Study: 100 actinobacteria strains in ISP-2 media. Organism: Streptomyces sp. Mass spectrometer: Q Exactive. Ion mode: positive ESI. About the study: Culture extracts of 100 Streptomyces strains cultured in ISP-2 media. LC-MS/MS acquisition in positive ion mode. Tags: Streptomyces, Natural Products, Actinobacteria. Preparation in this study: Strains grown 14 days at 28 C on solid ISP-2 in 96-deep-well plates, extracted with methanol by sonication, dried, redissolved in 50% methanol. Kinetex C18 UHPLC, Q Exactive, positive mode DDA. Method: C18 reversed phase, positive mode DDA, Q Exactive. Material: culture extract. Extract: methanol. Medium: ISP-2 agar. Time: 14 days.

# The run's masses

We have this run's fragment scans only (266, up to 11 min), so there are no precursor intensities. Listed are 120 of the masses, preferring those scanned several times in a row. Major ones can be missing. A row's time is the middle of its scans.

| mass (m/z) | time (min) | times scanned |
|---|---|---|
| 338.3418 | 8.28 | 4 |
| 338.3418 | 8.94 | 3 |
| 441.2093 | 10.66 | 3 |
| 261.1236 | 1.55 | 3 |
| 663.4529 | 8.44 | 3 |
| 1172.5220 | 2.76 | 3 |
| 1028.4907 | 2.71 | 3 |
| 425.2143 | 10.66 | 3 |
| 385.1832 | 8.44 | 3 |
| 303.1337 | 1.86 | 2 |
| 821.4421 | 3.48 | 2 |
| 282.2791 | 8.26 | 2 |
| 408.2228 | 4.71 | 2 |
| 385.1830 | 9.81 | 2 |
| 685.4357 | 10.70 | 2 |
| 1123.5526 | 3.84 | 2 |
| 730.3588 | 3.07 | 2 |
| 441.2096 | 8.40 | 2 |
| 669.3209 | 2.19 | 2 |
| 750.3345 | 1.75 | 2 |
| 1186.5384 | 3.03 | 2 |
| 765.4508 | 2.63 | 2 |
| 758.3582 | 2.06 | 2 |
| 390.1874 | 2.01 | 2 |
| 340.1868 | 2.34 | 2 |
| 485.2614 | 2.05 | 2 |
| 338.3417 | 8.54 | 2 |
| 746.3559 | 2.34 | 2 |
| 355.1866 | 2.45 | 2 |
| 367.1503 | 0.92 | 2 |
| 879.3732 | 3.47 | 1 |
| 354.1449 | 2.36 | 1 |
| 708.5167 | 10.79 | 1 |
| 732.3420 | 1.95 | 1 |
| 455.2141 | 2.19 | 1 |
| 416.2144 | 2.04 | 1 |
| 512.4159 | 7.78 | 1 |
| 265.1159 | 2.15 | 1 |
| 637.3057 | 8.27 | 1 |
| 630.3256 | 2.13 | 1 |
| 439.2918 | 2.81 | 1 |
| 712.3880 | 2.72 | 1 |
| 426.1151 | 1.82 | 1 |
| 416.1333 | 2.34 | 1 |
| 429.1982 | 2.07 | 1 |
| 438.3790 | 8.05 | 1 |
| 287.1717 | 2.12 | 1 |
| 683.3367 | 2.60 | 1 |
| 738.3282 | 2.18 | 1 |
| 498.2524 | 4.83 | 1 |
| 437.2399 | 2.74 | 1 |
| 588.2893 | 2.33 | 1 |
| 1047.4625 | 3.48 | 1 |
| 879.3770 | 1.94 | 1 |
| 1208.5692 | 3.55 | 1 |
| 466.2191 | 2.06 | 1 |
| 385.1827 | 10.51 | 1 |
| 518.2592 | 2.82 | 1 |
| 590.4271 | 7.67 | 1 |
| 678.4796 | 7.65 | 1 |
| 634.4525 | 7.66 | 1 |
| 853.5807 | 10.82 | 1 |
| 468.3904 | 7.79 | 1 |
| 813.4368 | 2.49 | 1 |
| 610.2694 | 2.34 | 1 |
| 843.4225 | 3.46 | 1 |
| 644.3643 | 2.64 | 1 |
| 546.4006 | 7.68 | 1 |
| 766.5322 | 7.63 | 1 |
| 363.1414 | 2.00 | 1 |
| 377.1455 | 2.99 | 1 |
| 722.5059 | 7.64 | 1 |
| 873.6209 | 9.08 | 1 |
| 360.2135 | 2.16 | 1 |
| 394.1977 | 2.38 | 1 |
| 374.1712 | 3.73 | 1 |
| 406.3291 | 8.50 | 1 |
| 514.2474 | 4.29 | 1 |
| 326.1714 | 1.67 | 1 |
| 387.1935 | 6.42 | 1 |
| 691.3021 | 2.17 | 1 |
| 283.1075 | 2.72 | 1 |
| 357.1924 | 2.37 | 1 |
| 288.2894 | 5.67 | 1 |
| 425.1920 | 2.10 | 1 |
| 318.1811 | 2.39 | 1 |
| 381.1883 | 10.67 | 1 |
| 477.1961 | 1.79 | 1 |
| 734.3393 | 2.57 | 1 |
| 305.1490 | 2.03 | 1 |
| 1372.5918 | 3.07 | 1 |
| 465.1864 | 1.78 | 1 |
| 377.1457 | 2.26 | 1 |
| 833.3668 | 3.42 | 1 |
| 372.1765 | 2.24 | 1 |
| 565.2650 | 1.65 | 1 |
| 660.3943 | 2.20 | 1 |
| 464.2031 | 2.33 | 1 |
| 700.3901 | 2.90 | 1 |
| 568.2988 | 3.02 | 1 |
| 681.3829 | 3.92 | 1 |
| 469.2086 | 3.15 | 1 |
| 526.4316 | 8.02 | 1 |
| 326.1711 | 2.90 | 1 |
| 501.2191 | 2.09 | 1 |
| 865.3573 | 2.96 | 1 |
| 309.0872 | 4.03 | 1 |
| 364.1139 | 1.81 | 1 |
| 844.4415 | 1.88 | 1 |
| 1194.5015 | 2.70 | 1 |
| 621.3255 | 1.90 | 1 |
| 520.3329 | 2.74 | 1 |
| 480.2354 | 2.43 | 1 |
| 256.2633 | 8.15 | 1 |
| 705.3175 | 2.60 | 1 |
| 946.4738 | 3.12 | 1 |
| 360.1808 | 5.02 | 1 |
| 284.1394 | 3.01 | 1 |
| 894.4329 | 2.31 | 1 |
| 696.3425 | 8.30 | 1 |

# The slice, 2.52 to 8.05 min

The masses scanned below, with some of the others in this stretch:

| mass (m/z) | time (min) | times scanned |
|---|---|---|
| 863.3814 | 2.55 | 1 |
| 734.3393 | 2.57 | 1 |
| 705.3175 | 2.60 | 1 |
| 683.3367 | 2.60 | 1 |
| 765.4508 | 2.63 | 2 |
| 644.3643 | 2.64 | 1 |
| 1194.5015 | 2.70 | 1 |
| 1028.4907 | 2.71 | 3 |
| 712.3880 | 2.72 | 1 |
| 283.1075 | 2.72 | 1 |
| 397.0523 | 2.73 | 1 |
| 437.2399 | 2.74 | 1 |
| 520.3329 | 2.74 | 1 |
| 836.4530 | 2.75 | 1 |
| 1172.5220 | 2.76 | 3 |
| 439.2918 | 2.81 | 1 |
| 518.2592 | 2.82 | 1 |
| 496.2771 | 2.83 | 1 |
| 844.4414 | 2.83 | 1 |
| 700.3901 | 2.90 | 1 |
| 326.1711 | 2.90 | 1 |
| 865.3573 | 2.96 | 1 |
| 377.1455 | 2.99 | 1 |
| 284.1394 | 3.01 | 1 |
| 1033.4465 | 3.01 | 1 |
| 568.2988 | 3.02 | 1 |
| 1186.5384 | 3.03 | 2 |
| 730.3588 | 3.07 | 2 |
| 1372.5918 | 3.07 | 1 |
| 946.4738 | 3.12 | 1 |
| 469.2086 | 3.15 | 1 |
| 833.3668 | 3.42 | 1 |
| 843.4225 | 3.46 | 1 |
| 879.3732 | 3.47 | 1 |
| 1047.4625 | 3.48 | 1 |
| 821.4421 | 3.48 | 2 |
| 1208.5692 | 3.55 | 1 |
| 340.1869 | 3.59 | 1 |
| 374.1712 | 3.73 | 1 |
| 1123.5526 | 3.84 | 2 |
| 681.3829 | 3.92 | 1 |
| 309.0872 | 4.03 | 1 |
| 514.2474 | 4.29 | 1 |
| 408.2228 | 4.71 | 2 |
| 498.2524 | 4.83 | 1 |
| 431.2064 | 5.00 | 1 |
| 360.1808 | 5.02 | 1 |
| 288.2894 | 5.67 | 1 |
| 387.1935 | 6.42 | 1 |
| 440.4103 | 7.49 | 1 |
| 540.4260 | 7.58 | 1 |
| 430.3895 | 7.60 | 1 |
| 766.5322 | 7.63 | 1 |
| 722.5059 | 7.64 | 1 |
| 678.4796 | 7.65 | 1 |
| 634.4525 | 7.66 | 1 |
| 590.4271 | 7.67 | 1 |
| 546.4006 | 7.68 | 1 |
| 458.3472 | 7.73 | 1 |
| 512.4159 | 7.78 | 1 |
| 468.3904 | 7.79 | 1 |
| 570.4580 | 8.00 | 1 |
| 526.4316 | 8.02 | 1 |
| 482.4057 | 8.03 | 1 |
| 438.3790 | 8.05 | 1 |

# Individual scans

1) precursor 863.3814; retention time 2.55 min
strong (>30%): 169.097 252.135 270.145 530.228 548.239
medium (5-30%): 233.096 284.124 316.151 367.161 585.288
Fragments with one fitting formula: 169.097 C8H13N2O2+.

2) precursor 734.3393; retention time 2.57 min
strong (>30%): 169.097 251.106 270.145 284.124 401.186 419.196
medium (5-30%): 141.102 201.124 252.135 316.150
Fragments with one fitting formula: 169.097 C8H13N2O2+, 141.102 C7H13N2O+.

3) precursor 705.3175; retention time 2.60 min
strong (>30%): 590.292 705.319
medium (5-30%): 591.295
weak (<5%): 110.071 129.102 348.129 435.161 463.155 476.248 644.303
Tentative formulas, best first: C30H49N4O15+, score 0.30.

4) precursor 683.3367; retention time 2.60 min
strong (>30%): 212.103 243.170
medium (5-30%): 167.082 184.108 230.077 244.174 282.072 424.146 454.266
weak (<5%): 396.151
Not annotated.

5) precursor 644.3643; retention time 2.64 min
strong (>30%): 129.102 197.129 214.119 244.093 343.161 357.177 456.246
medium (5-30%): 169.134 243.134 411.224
Fragments with one fitting formula: 169.134 C9H17N2O+, 129.102 C6H13N2O+.

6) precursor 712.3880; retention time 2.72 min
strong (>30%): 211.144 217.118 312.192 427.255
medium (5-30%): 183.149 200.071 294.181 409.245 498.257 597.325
Assigned product ions: 498.257 C22H36N5O8+, 294.181 C15H24N3O3+, 211.144 C11H19N2O2+, 200.071 C12H10NO2+, 183.149 C10H19N2O+. Tentative composition C32H54N7O11+. Estimated probability 0.59.

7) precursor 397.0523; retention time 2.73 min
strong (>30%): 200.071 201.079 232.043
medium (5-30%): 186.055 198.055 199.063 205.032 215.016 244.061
Tentative formulas, best first: C16H17N2O6S2+, score 0.47.

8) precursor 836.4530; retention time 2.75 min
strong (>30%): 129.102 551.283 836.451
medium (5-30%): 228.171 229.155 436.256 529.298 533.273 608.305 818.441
Losses from the precursor: H2O to 818.441. Fragments with one fitting formula: 129.102 C6H13N2O+.

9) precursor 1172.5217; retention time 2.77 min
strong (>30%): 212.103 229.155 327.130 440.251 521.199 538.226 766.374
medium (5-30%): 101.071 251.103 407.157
Fragments with one fitting formula: 101.071 C4H9N2O+.

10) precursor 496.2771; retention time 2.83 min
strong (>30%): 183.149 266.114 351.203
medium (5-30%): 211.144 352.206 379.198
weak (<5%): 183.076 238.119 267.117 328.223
Ion C23H38N5O7+, likely [M+H]+ of C23H37N5O7; structure open. Estimated probability 0.99. Likely class: Polypeptides.
Chance of each structure for C23H37N5O7 [M+H]+: CCC(C)C(NC(=O)C1CCCN1C(=O)CNC(=O)C1CCC(=O)N1)C(=O)NC(C(=O)O)C(C)C (in silico): 0.15; CC(C)CC(NC(=O)C1CCCN1C(=O)CNC(=O)C1CCC(=O)N1)C(=O)NC(C(=O)O)C(C)C (in silico): 0.04; other: 0.81

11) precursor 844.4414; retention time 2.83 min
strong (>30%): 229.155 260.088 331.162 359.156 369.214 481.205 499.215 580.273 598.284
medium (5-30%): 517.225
No confident match or formula.

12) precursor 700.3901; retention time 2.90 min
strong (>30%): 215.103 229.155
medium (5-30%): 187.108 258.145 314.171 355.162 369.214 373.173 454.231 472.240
Tentative composition C31H54N7O11+. A better scan would help confirm this. Estimated probability 0.63.

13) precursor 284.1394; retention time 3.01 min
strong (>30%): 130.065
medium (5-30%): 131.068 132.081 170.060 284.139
Assigned ions: 170.060 C11H8NO+, 132.081 C9H10N+, 130.065 C9H8N+. Neutral formula C16H17N3O2 ([M+H]+); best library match cyclo(L-Trp-L-Pro), SMILES O=C1NC(Cc2c[nH]c3ccccc23)C(=O)N2CCCC12.

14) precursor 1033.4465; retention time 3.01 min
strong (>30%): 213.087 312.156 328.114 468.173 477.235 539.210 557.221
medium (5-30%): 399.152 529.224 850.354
No confident match or formula.

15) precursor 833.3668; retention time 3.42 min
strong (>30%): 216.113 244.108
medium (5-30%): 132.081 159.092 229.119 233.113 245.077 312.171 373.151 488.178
Fragments with one fitting formula: 159.092 C10H11N2+, 132.081 C9H10N+. Possible markers: 159.092 (tryptophan immonium).

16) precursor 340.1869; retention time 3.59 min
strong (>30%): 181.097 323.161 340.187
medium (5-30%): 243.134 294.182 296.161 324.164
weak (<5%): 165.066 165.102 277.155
Fragments: 323.161 C16H23N2O5+, 296.161 C14H22N3O4+, 294.182 C15H24N3O3+, 277.155 C15H21N2O3+, 243.134 C11H19N2O4+, 181.097 C9H13N2O2+. Ion C16H26N3O5+, likely [M+H]+ of C16H25N3O5; structure open. Estimated probability 0.72.

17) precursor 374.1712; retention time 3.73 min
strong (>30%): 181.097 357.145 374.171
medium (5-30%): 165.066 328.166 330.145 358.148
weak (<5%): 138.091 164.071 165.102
Fragments: 357.145 C19H21N2O5+, 330.145 C17H20N3O4+, 328.166 C18H22N3O3+, 181.097 C9H13N2O2+. Ion formula C19H24N3O5+; adduct and structure open. Estimated probability 0.98.

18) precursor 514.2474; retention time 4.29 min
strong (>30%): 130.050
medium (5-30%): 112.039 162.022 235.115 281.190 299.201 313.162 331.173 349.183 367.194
Tentative composition C25H40NO8S+. Estimated probability 0.67.

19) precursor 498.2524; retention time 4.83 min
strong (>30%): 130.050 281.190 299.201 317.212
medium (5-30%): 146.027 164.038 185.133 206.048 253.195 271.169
Assigned product ions: 299.201 C20H27O2+, 130.050 C5H8NO3+. Ion C25H40NO7S+, likely [M+H]+ of C25H39NO7S; structure open. Estimated probability 0.79.

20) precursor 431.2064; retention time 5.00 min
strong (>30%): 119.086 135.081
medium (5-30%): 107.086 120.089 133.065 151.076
Fragments: 135.081 C9H11O+, 119.086 C9H11+. Tentative composition C24H31O7+. Estimated probability 0.63.

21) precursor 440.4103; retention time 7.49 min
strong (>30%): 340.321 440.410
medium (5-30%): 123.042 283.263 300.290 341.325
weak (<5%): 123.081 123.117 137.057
Fragment formulas: 340.321 C21H42NO2+, 300.290 C18H38NO2+, 283.263 C18H35O2+. Ion C27H54NO3+, likely [M+H]+ of C27H53NO3; structure open. Estimated probability 0.93.
Chance of each structure for C27H53NO3 [M+H]+: CCCCCCCCCCCCCCCC(=O)OCCN1C(C)(C)CC(O)CC1(C)C (in silico): 0.21; other: 0.79

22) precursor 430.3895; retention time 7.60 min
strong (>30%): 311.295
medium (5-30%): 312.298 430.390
Tentative composition C25H52NO4+. Estimated probability 0.80.
Chance of each structure: bis(2-hydroxyethyl)-methyl-(2-octadecanoyloxyethyl)azanium, CCCCCCCCCCCCCCCCCC(=O)OCC[N+](C)(CCO)CCO as [M]+: 0.23; 2-(2-prop-2-enoxyethoxy)ethyl octadecanoate, C=CCOCCOCCOC(=O)CCCCCCCCCCCCCCCCC as [M+NH4]+: 0.07; other: 0.70

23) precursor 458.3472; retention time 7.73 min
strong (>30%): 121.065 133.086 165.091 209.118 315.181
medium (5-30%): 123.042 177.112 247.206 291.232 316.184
Fragments: 315.181 C16H27O6+, 247.206 C17H27O+, 209.118 C12H17O3+, 165.091 C10H13O2+, 121.065 C8H9O+. Ion C25H48NO6+, likely [M+NH4]+ of C25H44O6; structure open. Estimated probability 0.98. Likely class: Benzene and substituted derivatives.
Chance of each structure for C25H44O6 [M+NH4]+: CCCCCCC(C)(C)c1ccc(OCCOCCOCCOCCOCCO)cc1: 0.43; CCCCCCCCCc1ccc(OCCOCCOCCOCCOCCO)cc1: 0.11; CCCCCC(C)(CC)c1ccc(OCCOCCOCCOCCOCCO)cc1: 0.04; CCC(C)CCC(CC)c1ccc(OCCOCCOCCOCCOCCO)cc1: 0.04; other: 0.38

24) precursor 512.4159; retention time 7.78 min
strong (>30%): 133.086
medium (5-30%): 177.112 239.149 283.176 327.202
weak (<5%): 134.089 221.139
Assigned ions: 327.202 C14H31O8+, 133.086 C6H13O3+. Ion C26H58NO8+, likely [M+NH4]+ of C26H54O8; structure open. Estimated probability 0.96. Likely class: Organooxygen compounds.
Chance of each structure for C26H54O8 [M+NH4]+: Dodecylheptaglycol, CCCCCCCCCCCCOCCOCCOCCOCCOCCOCCOCCO: 0.38; CCCCCCCCCCC(C)OCCOCCOCCOCCOCCOCCOCCO (in silico): 0.04; CCCCCCCC(CCCC)OCCOCCOCCOCCOCCOCCOCCO: 0.04; other: 0.54

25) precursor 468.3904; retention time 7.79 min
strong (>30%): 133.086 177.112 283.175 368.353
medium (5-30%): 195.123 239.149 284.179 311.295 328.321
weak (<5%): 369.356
Ion formula C24H54NO7+; adduct and structure open. Estimated probability 0.96. Likely class: Organooxygen compounds.

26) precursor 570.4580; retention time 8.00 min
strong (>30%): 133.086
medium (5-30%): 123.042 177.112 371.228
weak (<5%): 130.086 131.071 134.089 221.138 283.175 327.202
Peaks explained: 371.228 C16H35O9+, 177.112 C8H17O4+, 133.086 C6H13O3+. Ion C29H64NO9+, likely [M+NH4]+ of C29H60O9; structure open. Estimated probability 0.92.
Chance of each structure for C29H60O9 [M+NH4]+: CCCCCCCCCCCC(C)OCCOCCOCCOCCOCCOCCOCCOCCO: 0.27; CCCCCCCCCCCCCOCCOCCOCCOCCOCCOCCOCCOCCO: 0.18; other: 0.55

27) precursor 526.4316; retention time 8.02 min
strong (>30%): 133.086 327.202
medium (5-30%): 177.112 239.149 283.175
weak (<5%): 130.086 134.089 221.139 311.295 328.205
Fragments: 327.202 C14H31O8+, 283.175 C12H27O7+, 239.149 C10H23O6+. Ion C27H60NO8+, likely [M+NH4]+ of C27H56O8; structure open. Estimated probability 0.98.
Chance of each structure for C27H56O8 [M+NH4]+: CCCCCCCCCCCCCOCCOCCOCCOCCOCCOCCOCCO: 0.17; CCCCCCCCCCCC(C)OCCOCCOCCOCCOCCOCCOCCO (in silico): 0.09; other: 0.74

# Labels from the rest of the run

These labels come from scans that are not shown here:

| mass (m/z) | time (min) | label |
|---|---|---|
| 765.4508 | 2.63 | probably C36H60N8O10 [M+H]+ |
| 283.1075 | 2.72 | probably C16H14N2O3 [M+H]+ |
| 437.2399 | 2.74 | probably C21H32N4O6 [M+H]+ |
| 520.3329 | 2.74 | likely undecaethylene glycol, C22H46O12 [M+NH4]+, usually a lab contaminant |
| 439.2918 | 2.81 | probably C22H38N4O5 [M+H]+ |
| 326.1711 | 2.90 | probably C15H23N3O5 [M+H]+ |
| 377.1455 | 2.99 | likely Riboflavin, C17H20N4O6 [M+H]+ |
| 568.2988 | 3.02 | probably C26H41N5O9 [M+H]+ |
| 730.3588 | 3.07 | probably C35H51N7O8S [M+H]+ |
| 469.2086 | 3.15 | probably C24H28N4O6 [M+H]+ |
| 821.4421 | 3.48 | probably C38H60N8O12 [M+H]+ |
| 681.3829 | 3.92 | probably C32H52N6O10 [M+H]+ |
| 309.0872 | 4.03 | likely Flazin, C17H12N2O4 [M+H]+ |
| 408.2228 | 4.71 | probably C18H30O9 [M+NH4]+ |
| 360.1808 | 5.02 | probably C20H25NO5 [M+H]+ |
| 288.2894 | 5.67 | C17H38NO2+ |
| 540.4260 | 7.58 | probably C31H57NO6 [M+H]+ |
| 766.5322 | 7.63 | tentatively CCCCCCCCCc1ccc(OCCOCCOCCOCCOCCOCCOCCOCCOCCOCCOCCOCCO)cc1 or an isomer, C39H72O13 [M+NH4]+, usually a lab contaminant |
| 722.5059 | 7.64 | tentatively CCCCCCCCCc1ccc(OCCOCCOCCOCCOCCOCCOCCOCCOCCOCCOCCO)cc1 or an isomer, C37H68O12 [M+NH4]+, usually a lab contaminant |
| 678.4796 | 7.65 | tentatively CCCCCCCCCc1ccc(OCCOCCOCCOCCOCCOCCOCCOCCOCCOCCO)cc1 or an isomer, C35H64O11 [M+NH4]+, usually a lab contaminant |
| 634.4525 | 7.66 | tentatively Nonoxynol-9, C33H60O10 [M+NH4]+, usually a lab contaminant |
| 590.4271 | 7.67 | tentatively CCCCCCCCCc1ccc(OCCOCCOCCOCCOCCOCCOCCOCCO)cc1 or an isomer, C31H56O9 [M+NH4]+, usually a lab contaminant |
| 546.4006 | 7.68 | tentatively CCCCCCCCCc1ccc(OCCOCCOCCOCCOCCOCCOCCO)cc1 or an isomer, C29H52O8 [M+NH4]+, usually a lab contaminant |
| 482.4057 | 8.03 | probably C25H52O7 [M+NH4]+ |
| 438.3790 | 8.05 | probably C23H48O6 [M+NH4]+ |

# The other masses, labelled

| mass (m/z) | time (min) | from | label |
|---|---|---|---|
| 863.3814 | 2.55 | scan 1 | unknown |
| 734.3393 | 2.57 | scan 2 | unknown |
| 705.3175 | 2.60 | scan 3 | unknown |
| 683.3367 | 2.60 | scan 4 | unknown |
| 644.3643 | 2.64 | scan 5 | unknown |
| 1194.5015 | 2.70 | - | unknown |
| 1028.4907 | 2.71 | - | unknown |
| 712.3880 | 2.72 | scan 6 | tentatively C32H54N7O11+ |
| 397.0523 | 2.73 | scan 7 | unknown |
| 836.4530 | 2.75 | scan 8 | unknown |
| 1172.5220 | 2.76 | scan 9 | unknown |
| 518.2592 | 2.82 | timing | probably [M+Na]+ of the molecule that gives 496.2771 (C23H37N5O7) |
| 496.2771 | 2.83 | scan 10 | probably C23H37N5O7 [M+H]+ |
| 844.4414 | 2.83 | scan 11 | unknown |
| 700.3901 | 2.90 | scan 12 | tentatively C31H54N7O11+ |
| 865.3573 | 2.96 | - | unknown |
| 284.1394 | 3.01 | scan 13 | putatively cyclo(L-Trp-L-Pro), C16H17N3O2 [M+H]+ |
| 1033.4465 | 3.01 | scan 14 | unknown |
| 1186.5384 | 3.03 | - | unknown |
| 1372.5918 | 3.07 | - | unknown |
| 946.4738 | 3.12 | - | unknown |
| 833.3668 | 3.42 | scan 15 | unknown |
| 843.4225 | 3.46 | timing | probably [M+Na]+ of the molecule that gives 821.4421 (C38H60N8O12) |
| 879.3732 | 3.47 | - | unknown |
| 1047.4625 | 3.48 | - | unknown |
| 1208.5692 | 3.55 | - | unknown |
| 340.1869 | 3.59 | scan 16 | probably C16H25N3O5 [M+H]+ |
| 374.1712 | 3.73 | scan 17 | C19H24N3O5+ |
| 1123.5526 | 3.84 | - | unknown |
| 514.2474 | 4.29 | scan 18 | tentatively C25H40NO8S+ |
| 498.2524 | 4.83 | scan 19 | probably C25H39NO7S [M+H]+ |
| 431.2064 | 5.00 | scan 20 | tentatively C24H31O7+ |
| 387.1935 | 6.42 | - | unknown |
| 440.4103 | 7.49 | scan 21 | probably C27H53NO3 [M+H]+ |
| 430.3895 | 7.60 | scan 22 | tentatively C25H52NO4+ |
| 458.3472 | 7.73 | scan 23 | probably C25H44O6 [M+NH4]+, in a PEG-type series, so probably a contaminant |
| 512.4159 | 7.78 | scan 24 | probably C26H54O8 [M+NH4]+ |
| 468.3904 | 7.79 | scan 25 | C24H54NO7+ |
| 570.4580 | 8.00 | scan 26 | probably C29H60O9 [M+NH4]+ |
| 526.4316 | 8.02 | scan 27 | probably C27H56O8 [M+NH4]+ |

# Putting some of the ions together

- At 2.83 min, 2 masses probably come from one molecule, C23H37N5O7: 496.2771 [M+H]+ and 518.2592 [M+Na]+.
- At 3.48 min, 2 masses probably come from one molecule, C38H60N8O12: 821.4421 [M+H]+ and 843.4225 [M+Na]+.